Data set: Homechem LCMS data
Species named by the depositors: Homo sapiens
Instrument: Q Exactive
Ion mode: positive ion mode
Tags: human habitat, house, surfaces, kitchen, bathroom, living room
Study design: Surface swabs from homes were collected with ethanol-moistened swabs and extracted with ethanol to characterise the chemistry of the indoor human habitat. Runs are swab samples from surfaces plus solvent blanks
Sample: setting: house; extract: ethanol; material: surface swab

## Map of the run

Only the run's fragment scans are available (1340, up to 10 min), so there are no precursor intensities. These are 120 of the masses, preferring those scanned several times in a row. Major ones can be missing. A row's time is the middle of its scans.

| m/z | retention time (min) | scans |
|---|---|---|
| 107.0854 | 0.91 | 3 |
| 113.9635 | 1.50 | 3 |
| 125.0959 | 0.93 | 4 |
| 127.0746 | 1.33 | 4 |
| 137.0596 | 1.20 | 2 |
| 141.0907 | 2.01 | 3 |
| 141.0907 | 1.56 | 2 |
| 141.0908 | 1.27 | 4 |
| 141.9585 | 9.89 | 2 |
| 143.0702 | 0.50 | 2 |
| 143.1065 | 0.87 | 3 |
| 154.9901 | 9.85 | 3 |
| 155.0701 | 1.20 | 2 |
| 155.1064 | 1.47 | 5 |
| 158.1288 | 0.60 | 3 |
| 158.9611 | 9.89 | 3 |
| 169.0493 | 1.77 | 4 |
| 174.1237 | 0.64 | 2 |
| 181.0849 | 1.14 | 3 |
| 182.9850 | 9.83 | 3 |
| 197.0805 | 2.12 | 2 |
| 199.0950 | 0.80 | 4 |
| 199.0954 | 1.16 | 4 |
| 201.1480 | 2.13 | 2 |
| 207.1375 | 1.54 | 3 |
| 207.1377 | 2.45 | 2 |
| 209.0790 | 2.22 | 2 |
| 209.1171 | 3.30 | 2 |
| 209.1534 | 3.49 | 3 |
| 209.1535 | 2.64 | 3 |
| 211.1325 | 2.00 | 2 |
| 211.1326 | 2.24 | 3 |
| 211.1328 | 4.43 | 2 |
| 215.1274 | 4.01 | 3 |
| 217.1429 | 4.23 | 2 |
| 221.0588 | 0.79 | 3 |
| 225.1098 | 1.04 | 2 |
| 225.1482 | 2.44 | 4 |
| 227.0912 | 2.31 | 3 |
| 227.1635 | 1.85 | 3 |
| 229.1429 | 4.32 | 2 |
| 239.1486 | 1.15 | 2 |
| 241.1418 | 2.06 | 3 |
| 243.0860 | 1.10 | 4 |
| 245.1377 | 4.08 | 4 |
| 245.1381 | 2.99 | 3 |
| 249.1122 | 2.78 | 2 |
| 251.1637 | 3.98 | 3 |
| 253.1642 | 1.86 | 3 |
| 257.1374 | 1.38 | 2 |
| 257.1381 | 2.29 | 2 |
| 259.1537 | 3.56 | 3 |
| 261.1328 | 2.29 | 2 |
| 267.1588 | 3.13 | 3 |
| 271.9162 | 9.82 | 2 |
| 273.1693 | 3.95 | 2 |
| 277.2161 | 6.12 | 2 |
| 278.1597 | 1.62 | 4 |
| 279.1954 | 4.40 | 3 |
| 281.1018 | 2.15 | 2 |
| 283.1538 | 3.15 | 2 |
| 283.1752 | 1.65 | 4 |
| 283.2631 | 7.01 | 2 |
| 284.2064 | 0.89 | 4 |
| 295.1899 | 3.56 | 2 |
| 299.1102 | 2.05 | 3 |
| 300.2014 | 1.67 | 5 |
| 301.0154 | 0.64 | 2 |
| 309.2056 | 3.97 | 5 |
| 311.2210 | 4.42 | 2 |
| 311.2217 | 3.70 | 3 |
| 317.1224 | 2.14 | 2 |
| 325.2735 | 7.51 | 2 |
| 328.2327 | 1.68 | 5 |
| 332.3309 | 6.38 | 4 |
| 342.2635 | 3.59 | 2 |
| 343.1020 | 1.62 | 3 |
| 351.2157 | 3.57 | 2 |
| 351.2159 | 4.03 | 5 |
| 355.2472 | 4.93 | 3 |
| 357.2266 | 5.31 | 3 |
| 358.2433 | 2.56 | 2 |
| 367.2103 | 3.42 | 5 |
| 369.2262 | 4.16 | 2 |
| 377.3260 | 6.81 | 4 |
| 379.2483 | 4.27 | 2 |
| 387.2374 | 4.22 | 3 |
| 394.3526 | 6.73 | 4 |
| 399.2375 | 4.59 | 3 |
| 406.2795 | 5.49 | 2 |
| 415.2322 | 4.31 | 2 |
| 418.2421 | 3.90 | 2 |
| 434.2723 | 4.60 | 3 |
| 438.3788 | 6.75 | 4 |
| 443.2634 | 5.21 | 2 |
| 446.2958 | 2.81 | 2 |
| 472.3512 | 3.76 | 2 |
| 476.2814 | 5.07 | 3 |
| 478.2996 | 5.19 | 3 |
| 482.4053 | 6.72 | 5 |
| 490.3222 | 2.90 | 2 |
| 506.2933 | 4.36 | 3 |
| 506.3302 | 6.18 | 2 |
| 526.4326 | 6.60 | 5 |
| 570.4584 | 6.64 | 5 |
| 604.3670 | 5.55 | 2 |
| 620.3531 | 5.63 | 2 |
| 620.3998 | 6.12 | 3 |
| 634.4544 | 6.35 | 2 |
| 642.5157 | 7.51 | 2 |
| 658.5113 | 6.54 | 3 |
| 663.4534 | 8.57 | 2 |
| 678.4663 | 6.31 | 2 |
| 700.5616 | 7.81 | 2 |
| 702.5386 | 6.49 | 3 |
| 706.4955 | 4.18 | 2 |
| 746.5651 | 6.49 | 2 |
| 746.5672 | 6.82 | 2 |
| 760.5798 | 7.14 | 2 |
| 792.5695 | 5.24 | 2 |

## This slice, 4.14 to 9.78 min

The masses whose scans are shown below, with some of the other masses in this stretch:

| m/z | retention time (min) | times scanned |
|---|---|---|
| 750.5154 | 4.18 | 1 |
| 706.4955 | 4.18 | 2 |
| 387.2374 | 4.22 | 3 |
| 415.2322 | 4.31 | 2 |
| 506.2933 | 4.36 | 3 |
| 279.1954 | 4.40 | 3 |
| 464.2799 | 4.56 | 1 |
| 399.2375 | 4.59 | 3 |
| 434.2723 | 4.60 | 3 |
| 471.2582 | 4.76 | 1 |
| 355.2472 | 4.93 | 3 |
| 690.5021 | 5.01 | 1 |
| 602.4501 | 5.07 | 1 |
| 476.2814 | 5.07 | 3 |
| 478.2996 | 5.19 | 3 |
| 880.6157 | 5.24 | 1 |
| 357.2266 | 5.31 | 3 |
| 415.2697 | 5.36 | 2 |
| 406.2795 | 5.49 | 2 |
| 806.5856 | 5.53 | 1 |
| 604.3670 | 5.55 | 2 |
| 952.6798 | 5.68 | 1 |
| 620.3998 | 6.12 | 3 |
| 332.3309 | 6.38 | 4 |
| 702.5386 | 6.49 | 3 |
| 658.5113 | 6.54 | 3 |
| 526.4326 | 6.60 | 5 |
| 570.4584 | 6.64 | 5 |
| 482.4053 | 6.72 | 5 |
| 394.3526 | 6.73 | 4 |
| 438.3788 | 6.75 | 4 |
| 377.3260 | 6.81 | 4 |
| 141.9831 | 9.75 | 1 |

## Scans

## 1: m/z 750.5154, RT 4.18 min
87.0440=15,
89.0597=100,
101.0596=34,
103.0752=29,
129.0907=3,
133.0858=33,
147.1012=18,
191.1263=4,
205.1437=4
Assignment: Tentative formulas, best first: C42H72NO10+ 0.70. Top candidate: [M+H]+ of C42H71NO10. If C42H72NO10+: assigned product ions: 147.1012 C7H15O3+, 103.0752 C5H11O2+, 101.0596 C5H9O2+, 87.0440 C4H7O2+. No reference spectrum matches.

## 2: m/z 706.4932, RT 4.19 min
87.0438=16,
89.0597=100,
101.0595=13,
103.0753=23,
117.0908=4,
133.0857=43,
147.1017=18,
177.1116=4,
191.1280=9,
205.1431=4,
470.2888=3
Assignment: Tentative composition C33H72NO14+.
Peak formulas, by exact mass:
  191.1280 C9H19O4+
  147.1017 C7H15O3+
  133.0857 C6H13O3+
  103.0753 C5H11O2+
  101.0595 C5H9O2+
  89.0597 C4H9O2+
  87.0438 C4H7O2+

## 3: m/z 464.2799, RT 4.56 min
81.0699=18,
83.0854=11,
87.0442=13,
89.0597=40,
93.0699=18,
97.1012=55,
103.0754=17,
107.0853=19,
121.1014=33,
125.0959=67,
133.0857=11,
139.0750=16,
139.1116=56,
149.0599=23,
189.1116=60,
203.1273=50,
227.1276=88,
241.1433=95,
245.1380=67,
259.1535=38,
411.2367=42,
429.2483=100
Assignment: Fragments with one fitting formula: 139.1116 C9H15O+, 133.0857 C6H13O3+, 125.0959 C8H13O+, 121.1014 C9H13+, 107.0853 C8H11+, 103.0754 C5H11O2+, 97.1012 C7H13+, 93.0699 C7H9+, 89.0597 C4H9O2+, 87.0442 C4H7O2+, 83.0854 C6H11+, 81.0699 C6H9+. Commonly read as 89.0597 (polyethylene glycol unit), though other structures fit. Formula: undetermined. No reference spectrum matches.

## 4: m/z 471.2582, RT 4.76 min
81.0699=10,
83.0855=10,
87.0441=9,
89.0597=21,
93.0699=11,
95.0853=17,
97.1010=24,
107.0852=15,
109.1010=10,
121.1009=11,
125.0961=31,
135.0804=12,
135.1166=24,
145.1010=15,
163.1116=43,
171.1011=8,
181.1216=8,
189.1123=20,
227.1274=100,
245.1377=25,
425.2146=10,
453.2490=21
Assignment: Tentative composition C24H39O9+.
Peak formulas, by exact mass:
  453.2490 C24H37O8+ (loss of H2O)
  245.1377 C12H21O5+
  227.1274 C12H19O4+
  189.1123 C9H17O4+
  181.1216 C11H17O2+
  171.1011 C9H15O3+
  163.1116 C11H15O+
  145.1010 C11H13+
  135.1166 C10H15+
  135.0804 C9H11O+
  125.0961 C8H13O+
  121.1009 C9H13+
  109.1010 C8H13+
  107.0852 C8H11+
  97.1010 C7H13+
  95.0853 C7H11+
  93.0699 C7H9+
  89.0597 C4H9O2+
  87.0441 C4H7O2+
  83.0855 C6H11+
  81.0699 C6H9+

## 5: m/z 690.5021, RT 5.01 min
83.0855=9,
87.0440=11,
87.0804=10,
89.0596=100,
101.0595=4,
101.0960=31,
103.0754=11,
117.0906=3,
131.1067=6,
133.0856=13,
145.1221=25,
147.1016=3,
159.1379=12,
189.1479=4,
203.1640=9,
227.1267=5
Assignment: C33H72NO13+; most likely C33H68O13 as [M+NH4]+. No structure assigned.
Peak formulas, by exact mass:
  227.1267 C12H19O4+
  203.1640 C11H23O3+
  189.1479 C10H21O3+
  159.1379 C9H19O2+
  145.1221 C8H17O2+
  133.0856 C6H13O3+
  131.1067 C7H15O2+
  103.0754 C5H11O2+
  101.0960 C6H13O+
  89.0596 C4H9O2+
  87.0804 C5H11O+
  87.0440 C4H7O2+
  83.0855 C6H11+

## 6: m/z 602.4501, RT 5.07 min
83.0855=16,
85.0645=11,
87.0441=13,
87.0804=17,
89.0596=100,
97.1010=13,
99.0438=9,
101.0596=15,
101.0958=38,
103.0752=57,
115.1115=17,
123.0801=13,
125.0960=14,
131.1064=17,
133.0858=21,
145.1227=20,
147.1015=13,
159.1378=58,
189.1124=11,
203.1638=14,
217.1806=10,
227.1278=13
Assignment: Fragments with one fitting formula: 159.1378 C9H19O2+, 147.1015 C7H15O3+, 145.1227 C8H17O2+, 133.0858 C6H13O3+, 131.1064 C7H15O2+, 125.0960 C8H13O+, 123.0801 C8H11O+, 115.1115 C7H15O+, 103.0752 C5H11O2+, 101.0958 C6H13O+, 101.0596 C5H9O2+, 99.0438 C5H7O2+, 97.1010 C7H13+, 89.0596 C4H9O2+, 87.0804 C5H11O+, 87.0441 C4H7O2+, 85.0645 C5H9O+, 83.0855 C6H11+. Commonly read as 133.0858 (polyethylene glycol unit), 89.0596 (polyethylene glycol unit), though other structures fit. Formula: undetermined. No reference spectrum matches.

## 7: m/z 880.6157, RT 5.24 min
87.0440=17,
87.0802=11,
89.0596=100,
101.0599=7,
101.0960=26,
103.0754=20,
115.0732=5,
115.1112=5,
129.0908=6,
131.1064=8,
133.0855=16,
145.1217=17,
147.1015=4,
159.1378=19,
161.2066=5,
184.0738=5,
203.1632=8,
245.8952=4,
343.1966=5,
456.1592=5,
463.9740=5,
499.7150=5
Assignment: Fragments with one fitting formula: 159.1378 C9H19O2+, 145.1217 C8H17O2+, 133.0855 C6H13O3+, 131.1064 C7H15O2+, 129.0908 C7H13O2+, 103.0754 C5H11O2+, 101.0960 C6H13O+, 101.0599 C5H9O2+, 89.0596 C4H9O2+, 87.0802 C5H11O+, 87.0440 C4H7O2+. Commonly read as 133.0855 (polyethylene glycol unit), 89.0596 (polyethylene glycol unit), though other structures fit. Formula: undetermined. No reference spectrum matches.

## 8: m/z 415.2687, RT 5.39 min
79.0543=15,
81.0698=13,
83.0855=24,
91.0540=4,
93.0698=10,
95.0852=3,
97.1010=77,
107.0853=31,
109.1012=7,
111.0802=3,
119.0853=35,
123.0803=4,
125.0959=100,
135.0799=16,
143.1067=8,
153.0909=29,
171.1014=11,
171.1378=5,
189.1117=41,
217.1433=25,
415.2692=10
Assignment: Tentative composition C22H39O7+. This ion alone may not settle the call.
Peak formulas, by exact mass:
  415.2692 C22H39O7+ precursor
  217.1433 C11H21O4+ (loss of C11H18O3)
  189.1117 C9H17O4+
  171.1378 C10H19O2+
  171.1014 C9H15O3+
  153.0909 C9H13O2+
  143.1067 C8H15O2+
  135.0799 C9H11O+
  125.0959 C8H13O+
  123.0803 C8H11O+
  119.0853 C9H11+
  109.1012 C8H13+
  107.0853 C8H11+
  97.1010 C7H13+
  93.0698 C7H9+
  83.0855 C6H11+
  81.0698 C6H9+
  79.0543 C6H7+

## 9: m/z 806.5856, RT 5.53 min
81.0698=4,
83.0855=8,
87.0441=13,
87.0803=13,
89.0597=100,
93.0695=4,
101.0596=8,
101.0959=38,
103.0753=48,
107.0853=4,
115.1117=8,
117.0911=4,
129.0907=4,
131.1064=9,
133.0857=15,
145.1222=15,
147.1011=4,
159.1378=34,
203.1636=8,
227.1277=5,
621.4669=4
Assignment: Fragments with one fitting formula: 159.1378 C9H19O2+, 145.1222 C8H17O2+, 133.0857 C6H13O3+, 131.1064 C7H15O2+, 115.1117 C7H15O+, 103.0753 C5H11O2+, 101.0959 C6H13O+, 101.0596 C5H9O2+, 89.0597 C4H9O2+, 87.0803 C5H11O+, 87.0441 C4H7O2+, 83.0855 C6H11+. Commonly read as 89.0597 (polyethylene glycol unit), though other structures fit. Formula: undetermined. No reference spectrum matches.

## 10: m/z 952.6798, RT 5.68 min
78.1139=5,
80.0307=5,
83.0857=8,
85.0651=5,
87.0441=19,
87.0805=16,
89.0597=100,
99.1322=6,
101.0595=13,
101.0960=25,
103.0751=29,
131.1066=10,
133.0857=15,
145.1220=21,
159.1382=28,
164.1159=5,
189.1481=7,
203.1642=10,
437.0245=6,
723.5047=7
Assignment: Fragments with one fitting formula: 159.1382 C9H19O2+, 145.1220 C8H17O2+, 133.0857 C6H13O3+, 131.1066 C7H15O2+, 103.0751 C5H11O2+, 101.0960 C6H13O+, 101.0595 C5H9O2+, 89.0597 C4H9O2+, 87.0805 C5H11O+, 87.0441 C4H7O2+, 85.0651 C5H9O+, 83.0857 C6H11+. Commonly read as 133.0857 (polyethylene glycol unit), 89.0597 (polyethylene glycol unit), though other structures fit. Formula: undetermined. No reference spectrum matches.

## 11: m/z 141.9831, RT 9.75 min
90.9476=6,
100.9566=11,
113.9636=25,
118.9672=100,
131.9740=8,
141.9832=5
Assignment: Reads as inorganic or metal-containing ion.

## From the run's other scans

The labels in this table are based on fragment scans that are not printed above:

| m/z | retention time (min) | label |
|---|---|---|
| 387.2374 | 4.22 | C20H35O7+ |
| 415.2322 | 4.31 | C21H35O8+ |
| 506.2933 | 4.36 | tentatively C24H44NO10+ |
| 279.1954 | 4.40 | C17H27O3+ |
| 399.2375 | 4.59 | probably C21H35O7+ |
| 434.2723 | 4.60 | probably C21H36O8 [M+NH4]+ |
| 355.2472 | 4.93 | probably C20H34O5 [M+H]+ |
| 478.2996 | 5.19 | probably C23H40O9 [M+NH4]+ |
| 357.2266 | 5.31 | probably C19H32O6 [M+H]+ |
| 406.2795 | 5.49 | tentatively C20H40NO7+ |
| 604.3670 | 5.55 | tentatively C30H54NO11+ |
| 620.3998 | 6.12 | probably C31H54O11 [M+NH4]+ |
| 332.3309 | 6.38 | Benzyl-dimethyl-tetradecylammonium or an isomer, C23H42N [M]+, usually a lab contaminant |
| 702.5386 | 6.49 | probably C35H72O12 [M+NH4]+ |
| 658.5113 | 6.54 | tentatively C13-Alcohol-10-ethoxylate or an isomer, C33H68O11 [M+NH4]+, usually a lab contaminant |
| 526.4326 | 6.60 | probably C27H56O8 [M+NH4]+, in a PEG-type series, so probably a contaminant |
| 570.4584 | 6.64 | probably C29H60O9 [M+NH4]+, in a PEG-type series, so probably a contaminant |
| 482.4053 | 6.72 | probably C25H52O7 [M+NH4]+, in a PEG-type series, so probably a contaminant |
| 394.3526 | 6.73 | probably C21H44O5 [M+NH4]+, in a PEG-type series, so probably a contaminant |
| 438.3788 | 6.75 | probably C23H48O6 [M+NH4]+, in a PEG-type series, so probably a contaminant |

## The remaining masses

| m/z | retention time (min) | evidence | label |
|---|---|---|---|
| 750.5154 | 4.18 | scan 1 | unknown |
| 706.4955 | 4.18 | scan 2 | tentatively C33H72NO14+ |
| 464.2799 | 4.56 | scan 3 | unknown |
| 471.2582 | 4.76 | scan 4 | tentatively C24H39O9+ |
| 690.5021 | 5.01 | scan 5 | probably C33H68O13 [M+NH4]+ |
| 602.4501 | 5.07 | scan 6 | unknown |
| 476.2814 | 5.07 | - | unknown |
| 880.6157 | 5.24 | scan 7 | unknown |
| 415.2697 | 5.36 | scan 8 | tentatively C22H39O7+ |
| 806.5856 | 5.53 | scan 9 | unknown |
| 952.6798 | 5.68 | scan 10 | unknown |
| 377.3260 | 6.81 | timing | probably [M+H]+ of the molecule that gives 394.3526 (C21H44O5), in a PEG-type series, so probably a contaminant |
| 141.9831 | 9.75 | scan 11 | probably an inorganic or metal-containing ion |

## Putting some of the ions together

- At 6.73 min, 2 masses probably come from one molecule, C21H44O5, in a PEG-type series, so probably a contaminant: 394.3526 [M+NH4]+ and 377.3260 [M+H]+.